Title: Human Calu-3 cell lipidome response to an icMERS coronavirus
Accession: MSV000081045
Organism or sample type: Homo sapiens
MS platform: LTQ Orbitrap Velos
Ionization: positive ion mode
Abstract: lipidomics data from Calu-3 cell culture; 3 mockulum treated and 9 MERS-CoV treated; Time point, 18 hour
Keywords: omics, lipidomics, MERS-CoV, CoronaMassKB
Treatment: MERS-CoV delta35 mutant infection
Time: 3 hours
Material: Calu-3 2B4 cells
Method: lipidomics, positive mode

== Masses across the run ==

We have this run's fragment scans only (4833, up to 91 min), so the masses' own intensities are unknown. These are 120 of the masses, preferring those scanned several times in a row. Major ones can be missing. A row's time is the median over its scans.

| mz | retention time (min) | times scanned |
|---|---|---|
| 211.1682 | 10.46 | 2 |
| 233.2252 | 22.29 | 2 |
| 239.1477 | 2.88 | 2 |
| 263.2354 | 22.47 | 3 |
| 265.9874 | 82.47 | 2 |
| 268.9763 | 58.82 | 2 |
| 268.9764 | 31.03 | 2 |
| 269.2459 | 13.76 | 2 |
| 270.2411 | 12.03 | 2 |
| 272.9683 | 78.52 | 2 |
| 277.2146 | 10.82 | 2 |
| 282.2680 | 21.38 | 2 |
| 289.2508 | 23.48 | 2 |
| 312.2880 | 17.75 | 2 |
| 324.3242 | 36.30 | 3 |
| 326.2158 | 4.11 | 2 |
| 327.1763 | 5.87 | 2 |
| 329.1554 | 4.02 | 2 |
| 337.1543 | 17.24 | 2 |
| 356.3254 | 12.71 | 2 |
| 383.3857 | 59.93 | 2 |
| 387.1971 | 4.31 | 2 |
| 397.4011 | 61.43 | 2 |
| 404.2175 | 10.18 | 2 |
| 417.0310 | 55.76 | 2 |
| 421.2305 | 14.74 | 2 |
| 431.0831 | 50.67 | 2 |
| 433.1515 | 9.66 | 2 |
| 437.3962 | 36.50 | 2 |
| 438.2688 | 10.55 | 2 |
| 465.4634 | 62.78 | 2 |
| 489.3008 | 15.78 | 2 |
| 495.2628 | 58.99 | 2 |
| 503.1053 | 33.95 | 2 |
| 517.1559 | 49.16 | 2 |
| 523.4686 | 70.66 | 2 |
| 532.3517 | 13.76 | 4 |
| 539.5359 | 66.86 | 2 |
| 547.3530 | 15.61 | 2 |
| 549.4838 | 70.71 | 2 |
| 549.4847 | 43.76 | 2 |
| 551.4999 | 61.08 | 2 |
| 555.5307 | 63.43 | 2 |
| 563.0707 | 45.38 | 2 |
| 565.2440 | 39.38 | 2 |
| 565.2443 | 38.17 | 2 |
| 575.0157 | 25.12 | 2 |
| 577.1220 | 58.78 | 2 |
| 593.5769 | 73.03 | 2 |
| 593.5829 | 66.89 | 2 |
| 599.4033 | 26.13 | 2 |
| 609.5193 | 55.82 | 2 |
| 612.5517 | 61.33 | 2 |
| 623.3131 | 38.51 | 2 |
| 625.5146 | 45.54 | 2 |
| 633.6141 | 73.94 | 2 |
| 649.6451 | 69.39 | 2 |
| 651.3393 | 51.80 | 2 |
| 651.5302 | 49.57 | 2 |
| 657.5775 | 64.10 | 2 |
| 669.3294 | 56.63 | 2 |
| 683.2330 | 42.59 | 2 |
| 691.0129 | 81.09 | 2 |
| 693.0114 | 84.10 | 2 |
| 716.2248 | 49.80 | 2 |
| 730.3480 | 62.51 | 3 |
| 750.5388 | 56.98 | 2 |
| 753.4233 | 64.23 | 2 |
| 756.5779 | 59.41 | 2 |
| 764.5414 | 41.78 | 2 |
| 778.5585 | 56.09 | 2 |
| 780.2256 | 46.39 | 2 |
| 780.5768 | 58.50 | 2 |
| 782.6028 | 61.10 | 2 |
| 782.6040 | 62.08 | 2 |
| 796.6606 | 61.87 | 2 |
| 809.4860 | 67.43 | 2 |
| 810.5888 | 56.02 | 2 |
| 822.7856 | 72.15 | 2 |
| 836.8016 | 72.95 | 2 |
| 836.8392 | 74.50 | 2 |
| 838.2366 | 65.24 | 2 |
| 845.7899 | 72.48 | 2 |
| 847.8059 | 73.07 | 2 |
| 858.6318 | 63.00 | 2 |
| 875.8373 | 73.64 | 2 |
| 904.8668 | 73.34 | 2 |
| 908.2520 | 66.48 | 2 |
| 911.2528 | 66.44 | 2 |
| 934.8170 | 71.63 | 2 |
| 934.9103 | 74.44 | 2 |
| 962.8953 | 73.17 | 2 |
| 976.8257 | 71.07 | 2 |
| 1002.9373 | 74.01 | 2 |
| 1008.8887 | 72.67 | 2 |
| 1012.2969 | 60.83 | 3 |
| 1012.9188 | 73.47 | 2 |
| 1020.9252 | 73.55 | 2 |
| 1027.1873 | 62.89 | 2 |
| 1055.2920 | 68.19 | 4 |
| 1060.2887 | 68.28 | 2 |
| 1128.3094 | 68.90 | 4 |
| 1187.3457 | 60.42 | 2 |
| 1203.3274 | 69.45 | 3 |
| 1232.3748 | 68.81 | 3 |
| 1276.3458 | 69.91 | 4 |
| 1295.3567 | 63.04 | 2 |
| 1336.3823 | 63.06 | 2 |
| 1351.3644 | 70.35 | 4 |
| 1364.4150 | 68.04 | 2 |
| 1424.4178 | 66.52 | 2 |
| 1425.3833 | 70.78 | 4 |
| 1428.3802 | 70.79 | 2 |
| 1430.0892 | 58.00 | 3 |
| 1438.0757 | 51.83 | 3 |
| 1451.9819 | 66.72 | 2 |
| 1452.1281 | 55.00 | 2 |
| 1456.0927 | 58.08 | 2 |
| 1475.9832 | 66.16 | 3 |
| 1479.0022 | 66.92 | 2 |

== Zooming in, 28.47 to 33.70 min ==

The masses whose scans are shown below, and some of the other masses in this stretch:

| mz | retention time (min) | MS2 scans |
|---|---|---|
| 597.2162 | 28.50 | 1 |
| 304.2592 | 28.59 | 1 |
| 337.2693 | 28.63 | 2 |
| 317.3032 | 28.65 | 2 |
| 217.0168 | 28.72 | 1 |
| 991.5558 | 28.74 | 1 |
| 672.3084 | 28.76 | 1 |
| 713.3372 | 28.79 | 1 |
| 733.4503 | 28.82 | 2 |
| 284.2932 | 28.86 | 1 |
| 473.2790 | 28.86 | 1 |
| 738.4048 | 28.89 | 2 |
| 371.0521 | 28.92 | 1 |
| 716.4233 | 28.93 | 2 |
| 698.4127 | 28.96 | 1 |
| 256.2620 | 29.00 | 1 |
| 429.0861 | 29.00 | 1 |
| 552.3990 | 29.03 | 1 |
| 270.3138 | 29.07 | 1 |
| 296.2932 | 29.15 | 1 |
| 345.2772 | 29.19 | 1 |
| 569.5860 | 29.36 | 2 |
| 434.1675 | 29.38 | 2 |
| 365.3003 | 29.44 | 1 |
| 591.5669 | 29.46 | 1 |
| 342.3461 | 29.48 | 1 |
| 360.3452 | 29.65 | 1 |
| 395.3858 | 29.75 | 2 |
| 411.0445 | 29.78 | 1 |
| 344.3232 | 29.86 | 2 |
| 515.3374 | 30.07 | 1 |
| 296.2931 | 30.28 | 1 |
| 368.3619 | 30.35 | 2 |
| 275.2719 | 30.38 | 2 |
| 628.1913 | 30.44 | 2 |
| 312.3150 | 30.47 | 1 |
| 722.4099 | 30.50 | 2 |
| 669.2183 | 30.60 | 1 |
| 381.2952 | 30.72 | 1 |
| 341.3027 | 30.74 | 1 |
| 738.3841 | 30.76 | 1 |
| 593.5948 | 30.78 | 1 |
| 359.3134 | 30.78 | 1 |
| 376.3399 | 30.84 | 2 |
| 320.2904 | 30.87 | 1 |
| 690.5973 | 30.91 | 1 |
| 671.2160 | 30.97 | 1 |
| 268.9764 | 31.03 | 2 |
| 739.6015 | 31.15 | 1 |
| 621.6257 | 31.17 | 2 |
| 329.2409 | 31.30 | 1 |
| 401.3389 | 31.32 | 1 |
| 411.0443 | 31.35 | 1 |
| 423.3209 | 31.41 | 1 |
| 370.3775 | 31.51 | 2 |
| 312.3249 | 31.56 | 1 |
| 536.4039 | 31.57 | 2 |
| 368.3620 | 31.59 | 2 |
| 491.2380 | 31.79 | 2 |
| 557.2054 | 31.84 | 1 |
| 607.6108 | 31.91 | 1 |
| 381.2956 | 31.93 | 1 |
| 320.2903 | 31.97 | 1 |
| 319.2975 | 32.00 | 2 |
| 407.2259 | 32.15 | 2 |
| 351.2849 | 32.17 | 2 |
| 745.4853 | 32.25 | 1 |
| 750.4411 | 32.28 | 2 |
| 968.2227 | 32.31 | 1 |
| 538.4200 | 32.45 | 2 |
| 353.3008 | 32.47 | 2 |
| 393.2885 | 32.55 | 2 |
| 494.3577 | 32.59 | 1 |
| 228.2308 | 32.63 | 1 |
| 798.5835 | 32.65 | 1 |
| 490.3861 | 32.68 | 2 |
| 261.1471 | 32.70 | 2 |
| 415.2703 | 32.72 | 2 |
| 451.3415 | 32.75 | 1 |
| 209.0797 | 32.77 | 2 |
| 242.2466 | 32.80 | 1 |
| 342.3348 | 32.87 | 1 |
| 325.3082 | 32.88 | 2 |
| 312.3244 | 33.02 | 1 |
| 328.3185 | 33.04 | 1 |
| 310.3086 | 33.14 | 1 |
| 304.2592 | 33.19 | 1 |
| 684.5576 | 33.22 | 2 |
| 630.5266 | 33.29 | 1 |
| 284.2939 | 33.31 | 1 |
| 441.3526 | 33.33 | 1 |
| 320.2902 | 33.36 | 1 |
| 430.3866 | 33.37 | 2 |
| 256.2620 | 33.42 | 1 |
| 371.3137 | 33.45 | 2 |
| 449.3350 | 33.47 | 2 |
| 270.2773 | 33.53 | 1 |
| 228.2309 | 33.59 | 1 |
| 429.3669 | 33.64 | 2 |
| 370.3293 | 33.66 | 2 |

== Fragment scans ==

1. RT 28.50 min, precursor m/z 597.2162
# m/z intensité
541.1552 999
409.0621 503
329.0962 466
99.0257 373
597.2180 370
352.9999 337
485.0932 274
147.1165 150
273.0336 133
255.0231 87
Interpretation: Mass differences fit C4H8 to 541.1552. Fragments with one fitting formula: 147.1165 C11H15+. Formula: undetermined. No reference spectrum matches.

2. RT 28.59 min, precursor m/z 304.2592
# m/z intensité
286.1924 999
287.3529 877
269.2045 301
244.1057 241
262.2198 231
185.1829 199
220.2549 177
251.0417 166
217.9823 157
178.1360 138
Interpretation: The ion is C18H35NNaO+. This ion alone may not settle the call. Some main peaks are unassigned, so the spectrum may be mixed.

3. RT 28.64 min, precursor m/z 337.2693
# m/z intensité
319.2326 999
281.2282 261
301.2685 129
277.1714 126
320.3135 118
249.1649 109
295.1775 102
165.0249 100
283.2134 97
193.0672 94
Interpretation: Ion formula probably C19H38NaO3+. This ion alone may not settle the call. Some main peaks are unassigned, so the spectrum may be mixed.

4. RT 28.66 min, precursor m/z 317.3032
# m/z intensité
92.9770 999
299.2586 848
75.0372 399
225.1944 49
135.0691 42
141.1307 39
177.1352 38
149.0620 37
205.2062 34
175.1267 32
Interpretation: The ion is C19H41O3+. This scan alone may not settle the call. Some main peaks are unassigned, so the spectrum may be mixed.

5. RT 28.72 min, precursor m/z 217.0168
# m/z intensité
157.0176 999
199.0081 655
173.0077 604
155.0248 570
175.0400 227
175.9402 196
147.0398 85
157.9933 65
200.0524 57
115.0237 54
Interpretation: Mass differences fit H2O to 199.0081. Formula: undetermined. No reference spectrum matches.

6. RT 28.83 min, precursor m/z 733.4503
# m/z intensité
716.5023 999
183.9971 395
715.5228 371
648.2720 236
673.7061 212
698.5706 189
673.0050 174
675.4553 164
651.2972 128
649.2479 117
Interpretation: Ion formula probably C41H65O11+. This scan alone may not settle the call. Some main peaks are unassigned, so the spectrum may be mixed.

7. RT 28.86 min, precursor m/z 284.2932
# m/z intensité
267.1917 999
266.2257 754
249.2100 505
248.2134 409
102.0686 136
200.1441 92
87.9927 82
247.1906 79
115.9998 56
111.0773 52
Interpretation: Ion formula probably C18H38NO+. Some main peaks are unassigned, so the spectrum may be mixed.

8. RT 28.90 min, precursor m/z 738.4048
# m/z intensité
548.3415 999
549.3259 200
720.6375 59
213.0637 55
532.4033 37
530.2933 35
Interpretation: Candidate ion formulas, none certain: C35H64NO13S+ 0.19. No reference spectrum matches.

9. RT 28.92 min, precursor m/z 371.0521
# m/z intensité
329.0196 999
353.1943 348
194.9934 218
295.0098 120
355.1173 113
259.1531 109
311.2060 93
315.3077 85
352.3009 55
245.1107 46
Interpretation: Likely metal adduct ion. This scan alone may not settle the call. (p = 0.76)

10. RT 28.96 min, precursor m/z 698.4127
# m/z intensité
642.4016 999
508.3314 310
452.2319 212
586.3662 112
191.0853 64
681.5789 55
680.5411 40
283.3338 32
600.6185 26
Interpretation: Candidate ion formulas, none certain: C40H61NO7P+ 0.16. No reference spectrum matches.

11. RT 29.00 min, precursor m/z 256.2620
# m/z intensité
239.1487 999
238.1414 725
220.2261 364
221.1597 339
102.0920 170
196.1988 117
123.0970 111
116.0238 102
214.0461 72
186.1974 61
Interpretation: Ion formula probably C16H34NO+. This scan alone may not settle the call. Some main peaks are unassigned, so the spectrum may be mixed.

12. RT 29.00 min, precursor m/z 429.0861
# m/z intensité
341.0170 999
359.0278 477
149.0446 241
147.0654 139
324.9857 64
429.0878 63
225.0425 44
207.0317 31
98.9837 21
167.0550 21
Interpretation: Likely siloxane background ion. (p = 0.95)

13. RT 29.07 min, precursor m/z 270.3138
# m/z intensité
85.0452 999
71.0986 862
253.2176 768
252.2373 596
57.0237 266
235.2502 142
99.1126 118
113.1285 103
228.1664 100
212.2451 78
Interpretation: Ion formula probably C18H40N+. Some main peaks are unassigned, so the spectrum may be mixed.

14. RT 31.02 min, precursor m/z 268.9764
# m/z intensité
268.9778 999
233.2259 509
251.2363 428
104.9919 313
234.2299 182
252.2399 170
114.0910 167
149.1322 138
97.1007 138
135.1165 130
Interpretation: Formula: undetermined. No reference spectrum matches.

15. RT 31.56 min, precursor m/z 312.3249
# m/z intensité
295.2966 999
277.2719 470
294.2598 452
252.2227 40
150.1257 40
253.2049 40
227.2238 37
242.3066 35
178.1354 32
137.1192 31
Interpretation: Ion formula probably C20H42NO+. This scan alone may not settle the call.

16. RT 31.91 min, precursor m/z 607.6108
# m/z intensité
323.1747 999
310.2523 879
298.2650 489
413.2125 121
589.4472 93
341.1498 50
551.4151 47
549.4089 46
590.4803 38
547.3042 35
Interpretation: Candidate ion formulas, none certain: C39H79N2O2+ 0.21. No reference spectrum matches.

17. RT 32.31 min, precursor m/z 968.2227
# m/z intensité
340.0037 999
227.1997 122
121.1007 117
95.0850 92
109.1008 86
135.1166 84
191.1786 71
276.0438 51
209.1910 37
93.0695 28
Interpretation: Fragments with one fitting formula: 135.1166 C10H15+, 121.1007 C9H13+, 109.1008 C8H13+, 95.0850 C7H11+. Formula: undetermined. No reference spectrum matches.

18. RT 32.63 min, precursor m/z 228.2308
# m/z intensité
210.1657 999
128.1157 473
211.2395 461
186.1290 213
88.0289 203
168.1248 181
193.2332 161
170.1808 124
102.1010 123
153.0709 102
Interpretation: Ion formula probably C14H30NO+. Some main peaks are unassigned, so the spectrum may be mixed.

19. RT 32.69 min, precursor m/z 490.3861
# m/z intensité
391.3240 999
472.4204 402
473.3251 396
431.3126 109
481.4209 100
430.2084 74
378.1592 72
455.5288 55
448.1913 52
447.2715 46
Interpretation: Ion formula probably C30H52NO4+.

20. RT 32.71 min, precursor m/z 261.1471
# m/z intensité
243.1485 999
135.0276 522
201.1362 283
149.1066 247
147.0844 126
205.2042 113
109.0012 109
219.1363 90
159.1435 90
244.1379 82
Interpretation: The ion is C16H21O3+. This scan alone may not settle the call. Some main peaks are unassigned, so the spectrum may be mixed.

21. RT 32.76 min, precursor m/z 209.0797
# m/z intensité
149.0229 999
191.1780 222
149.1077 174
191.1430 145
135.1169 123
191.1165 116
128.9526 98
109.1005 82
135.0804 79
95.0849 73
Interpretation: Ion formula probably C11H13O4+. (p = 0.65).
Peak assignments:
  95.0849 C7H11+
  109.1005 C8H13+ (loss of C3O4)
  135.0804 C9H11O+ (loss of C2H2O3)
  149.0229 C8H5O3+ (loss of C3H8O)
Possible structures for C11H12O4 [M+H]+ (probability):
  2-propoxycarbonylbenzoic acid, CCCOC(=O)c1ccccc1C(=O)O 0.13
  other 0.87

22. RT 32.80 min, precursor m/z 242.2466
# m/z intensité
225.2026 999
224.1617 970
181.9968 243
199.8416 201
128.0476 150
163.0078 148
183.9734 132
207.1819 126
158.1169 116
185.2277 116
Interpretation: Ion formula probably C15H32NO+. This scan alone may not settle the call. Some main peaks are unassigned, so the spectrum may be mixed.

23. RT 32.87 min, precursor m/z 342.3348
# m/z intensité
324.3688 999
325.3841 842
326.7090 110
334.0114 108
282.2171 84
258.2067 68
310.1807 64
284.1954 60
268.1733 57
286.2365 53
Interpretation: Ion formula probably C21H44NO2+. Some main peaks are unassigned, so the spectrum may be mixed.

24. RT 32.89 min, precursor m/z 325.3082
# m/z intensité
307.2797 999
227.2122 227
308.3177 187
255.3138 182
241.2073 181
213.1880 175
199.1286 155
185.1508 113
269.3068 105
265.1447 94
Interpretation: Ion formula probably C21H41O2+. This scan alone may not settle the call. Some main peaks are unassigned, so the spectrum may be mixed.

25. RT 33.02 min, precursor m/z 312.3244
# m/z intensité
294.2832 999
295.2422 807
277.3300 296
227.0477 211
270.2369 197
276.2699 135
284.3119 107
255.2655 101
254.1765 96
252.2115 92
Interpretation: Ion formula probably C20H42NO+. This scan alone may not settle the call.

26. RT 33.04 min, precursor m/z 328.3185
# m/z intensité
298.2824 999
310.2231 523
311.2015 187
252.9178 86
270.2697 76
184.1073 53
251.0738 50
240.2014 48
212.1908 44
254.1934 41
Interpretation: Ion formula probably C20H42NO2+. Some main peaks are unassigned, so the spectrum may be mixed.

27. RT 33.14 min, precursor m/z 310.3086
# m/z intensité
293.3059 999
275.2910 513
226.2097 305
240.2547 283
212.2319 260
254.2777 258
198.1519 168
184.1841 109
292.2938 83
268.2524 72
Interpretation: Ion formula probably C20H40NO+. Some main peaks are unassigned, so the spectrum may be mixed.

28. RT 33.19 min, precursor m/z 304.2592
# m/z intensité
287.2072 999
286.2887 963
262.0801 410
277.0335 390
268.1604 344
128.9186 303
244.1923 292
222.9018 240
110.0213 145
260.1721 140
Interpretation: Ion formula probably C18H35NNaO+. This ion alone may not settle the call. Some main peaks are unassigned, so the spectrum may be mixed.

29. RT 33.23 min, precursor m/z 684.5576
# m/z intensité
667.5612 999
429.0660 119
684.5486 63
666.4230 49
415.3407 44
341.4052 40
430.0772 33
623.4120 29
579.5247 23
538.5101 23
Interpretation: The ion is C36H78NO10+. This scan alone may not settle the call.

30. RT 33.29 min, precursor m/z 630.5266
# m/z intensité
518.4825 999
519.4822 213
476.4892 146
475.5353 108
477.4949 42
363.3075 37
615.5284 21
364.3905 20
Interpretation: Likely inorganic or metal-containing ion. This scan alone may not settle the call. (p = 0.78)

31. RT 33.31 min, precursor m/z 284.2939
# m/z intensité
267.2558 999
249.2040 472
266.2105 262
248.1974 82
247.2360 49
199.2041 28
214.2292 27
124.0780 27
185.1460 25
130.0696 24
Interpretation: Ion formula probably C18H38NO+. This scan alone may not settle the call.

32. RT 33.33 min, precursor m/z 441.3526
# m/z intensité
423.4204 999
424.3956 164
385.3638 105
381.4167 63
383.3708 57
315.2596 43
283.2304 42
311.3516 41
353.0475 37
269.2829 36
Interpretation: Ion formula probably C24H50NaO5+. This ion alone may not settle the call.

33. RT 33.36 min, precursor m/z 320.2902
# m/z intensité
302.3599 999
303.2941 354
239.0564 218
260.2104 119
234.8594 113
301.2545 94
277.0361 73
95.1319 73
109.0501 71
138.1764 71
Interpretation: Ion formula probably C19H39NNaO+. This ion alone may not settle the call. Some main peaks are unassigned, so the spectrum may be mixed.

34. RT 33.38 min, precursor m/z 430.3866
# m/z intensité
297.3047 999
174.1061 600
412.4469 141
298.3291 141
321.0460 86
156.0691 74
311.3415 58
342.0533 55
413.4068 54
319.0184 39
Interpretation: The ion is C25H52NO4+. This scan alone may not settle the call.

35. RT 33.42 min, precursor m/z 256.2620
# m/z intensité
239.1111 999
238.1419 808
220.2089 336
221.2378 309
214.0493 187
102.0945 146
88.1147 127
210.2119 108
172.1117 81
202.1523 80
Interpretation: Ion formula probably C16H34NO+. This scan alone may not settle the call. Some main peaks are unassigned, so the spectrum may be mixed.

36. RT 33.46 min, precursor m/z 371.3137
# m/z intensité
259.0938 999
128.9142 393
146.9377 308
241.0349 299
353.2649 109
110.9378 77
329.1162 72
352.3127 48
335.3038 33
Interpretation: The ion is C22H43O4+. This scan alone may not settle the call. Some main peaks are unassigned, so the spectrum may be mixed.

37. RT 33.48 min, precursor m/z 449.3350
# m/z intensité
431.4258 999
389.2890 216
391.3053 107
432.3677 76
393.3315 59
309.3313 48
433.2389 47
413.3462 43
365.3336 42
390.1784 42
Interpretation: Ion formula probably C26H45N2O4+. This scan alone may not settle the call.

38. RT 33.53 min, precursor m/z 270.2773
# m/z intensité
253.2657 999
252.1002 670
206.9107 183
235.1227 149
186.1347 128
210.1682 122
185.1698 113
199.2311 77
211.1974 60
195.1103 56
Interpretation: Ion formula probably C17H36NO+. This scan alone may not settle the call. Some main peaks are unassigned, so the spectrum may be mixed.

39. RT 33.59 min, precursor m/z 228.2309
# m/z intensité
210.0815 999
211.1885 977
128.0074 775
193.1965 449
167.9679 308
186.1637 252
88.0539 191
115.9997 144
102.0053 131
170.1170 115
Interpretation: Ion formula probably C14H30NO+. This scan alone may not settle the call. Some main peaks are unassigned, so the spectrum may be mixed.

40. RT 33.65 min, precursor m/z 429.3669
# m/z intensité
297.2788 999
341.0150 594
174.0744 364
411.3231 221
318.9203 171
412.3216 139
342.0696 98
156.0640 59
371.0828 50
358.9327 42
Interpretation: Likely siloxane background ion. This scan alone may not settle the call. (p = 0.93)

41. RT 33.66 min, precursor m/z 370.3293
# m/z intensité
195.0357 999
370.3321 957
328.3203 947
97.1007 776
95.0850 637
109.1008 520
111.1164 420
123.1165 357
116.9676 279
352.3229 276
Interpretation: Likely formula C22H43NO3 ([M+H]+, ion C22H44NO3+). (p = 0.90).
Peak assignments:
  95.0850 C7H11+
  97.1007 C7H13+
  109.1008 C8H13+
  111.1164 C8H15+
  123.1165 C9H15+
  328.3203 C20H42NO2+ (loss of C2H2O)
  370.3321 C22H44NO3+ precursor
Possible structures for C22H43NO3 [M+H]+ (probability):
  2-acetamidoicosanoic acid, CCCCCCCCCCCCCCCCCCC(NC(C)=O)C(=O)O 0.19
  other 0.81

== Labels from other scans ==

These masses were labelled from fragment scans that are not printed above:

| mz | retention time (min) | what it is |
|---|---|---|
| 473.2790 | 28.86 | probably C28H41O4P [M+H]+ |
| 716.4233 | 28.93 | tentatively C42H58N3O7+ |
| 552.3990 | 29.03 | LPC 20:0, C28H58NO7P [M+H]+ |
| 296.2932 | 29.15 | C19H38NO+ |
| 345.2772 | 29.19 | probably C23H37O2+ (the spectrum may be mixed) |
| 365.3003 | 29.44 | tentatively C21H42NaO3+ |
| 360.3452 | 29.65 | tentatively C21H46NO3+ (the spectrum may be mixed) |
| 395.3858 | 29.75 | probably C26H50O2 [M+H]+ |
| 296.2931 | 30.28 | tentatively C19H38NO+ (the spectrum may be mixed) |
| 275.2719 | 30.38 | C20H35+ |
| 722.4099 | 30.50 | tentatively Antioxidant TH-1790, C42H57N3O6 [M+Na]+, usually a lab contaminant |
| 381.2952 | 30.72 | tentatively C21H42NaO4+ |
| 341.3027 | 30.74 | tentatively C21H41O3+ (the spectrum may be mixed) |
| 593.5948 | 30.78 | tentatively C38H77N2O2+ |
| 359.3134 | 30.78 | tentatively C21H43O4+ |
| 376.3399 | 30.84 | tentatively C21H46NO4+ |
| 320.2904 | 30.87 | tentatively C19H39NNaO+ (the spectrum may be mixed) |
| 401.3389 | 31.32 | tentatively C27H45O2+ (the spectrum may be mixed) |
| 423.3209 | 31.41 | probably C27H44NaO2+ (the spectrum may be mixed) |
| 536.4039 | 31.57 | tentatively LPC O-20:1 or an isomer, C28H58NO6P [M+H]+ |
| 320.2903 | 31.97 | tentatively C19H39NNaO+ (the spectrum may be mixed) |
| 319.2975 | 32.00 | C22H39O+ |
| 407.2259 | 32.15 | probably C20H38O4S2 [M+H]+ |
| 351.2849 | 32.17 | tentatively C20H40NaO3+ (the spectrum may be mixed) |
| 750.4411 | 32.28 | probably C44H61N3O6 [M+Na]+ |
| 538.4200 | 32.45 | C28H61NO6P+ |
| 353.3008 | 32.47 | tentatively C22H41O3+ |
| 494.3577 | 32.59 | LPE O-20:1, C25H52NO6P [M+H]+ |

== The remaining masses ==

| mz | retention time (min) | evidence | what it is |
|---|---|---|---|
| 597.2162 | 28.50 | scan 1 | unknown |
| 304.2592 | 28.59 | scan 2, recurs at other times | probably C18H35NNaO+ (the spectrum may be mixed) (perhaps background, or a peak's tail) |
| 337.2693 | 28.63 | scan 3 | tentatively C19H38NaO3+ (the spectrum may be mixed) |
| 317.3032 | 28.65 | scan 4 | probably C19H41O3+ (the spectrum may be mixed) |
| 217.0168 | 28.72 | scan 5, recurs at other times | unknown (perhaps background, or a peak's tail) |
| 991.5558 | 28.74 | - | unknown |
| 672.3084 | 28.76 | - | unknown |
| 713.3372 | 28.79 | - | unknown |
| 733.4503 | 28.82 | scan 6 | tentatively C41H65O11+ (the spectrum may be mixed) |
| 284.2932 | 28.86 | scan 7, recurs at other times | tentatively C18H38NO+ (the spectrum may be mixed) (perhaps background, or a peak's tail) |
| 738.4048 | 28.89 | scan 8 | unknown |
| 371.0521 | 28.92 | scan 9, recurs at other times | probably a metal adduct ion (perhaps background, or a peak's tail) |
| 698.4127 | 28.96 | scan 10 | unknown |
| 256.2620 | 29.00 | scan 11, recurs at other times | tentatively C16H34NO+ (the spectrum may be mixed) (perhaps background, or a peak's tail) |
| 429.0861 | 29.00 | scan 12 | probably a siloxane background ion |
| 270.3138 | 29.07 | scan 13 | tentatively C18H40N+ (the spectrum may be mixed) |
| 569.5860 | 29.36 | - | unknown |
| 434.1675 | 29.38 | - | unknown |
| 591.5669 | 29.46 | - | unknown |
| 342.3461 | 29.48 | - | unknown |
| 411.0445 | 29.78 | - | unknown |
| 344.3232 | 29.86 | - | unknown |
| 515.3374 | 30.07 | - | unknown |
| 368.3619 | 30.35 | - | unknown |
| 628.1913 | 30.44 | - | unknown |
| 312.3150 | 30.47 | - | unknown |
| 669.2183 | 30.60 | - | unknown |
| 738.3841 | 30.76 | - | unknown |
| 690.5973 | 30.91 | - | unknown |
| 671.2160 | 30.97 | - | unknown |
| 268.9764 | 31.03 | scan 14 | unknown |
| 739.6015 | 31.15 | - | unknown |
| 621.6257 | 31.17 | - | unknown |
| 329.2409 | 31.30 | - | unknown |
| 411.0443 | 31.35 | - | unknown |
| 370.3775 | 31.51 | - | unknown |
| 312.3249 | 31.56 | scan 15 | tentatively C20H42NO+ |
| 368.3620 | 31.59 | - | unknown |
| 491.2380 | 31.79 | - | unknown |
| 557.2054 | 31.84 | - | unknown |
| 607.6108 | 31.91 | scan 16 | unknown |
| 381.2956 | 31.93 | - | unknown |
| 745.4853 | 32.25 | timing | probably [M+NH4]+ of the molecule that gives 750.4411 (C44H61N3O6) |
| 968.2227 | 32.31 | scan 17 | unknown |
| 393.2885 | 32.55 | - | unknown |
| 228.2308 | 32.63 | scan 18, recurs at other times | tentatively C14H30NO+ (the spectrum may be mixed) (perhaps background, or a peak's tail) |
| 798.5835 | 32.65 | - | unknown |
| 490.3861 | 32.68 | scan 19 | tentatively C30H52NO4+ |
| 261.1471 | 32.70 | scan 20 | probably C16H21O3+ (the spectrum may be mixed) |
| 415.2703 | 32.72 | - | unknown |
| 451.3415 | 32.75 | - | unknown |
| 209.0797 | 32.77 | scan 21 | tentatively C11H13O4+ |
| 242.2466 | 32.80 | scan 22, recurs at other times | tentatively C15H32NO+ (the spectrum may be mixed) (perhaps background, or a peak's tail) |
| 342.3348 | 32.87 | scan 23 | tentatively C21H44NO2+ (the spectrum may be mixed) |
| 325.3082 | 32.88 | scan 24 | tentatively C21H41O2+ (the spectrum may be mixed) |
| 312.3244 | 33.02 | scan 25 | tentatively C20H42NO+ |
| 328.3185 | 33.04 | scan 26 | tentatively C20H42NO2+ (the spectrum may be mixed) |
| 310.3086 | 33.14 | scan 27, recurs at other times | tentatively C20H40NO+ (the spectrum may be mixed) (perhaps background, or a peak's tail) |
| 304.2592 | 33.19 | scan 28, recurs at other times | tentatively C18H35NNaO+ (the spectrum may be mixed) (perhaps background, or a peak's tail) |
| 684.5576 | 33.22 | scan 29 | probably C36H78NO10+ |
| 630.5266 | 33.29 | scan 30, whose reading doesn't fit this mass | unknown |
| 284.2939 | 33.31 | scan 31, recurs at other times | tentatively C18H38NO+ (perhaps background, or a peak's tail) |
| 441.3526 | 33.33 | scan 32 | tentatively C24H50NaO5+ |
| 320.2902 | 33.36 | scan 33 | tentatively C19H39NNaO+ (the spectrum may be mixed) |
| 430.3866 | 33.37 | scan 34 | probably C25H52NO4+ |
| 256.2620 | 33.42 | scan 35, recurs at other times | tentatively C16H34NO+ (the spectrum may be mixed) (perhaps background, or a peak's tail) |
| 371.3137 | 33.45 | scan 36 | probably C22H43O4+ (the spectrum may be mixed) |
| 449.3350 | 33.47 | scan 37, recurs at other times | tentatively C26H45N2O4+ (perhaps background, or a peak's tail) |
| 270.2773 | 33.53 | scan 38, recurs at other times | tentatively C17H36NO+ (the spectrum may be mixed) (perhaps background, or a peak's tail) |
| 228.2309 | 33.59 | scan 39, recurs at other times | tentatively C14H30NO+ (the spectrum may be mixed) (perhaps background, or a peak's tail) |
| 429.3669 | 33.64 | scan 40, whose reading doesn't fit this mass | unknown |
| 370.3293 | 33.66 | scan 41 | probably C22H43NO3 [M+H]+ |

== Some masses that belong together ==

- At 32.28 min, 2 masses probably come from one molecule, C44H61N3O6: 750.4411 [M+Na]+ and 745.4853 [M+NH4]+.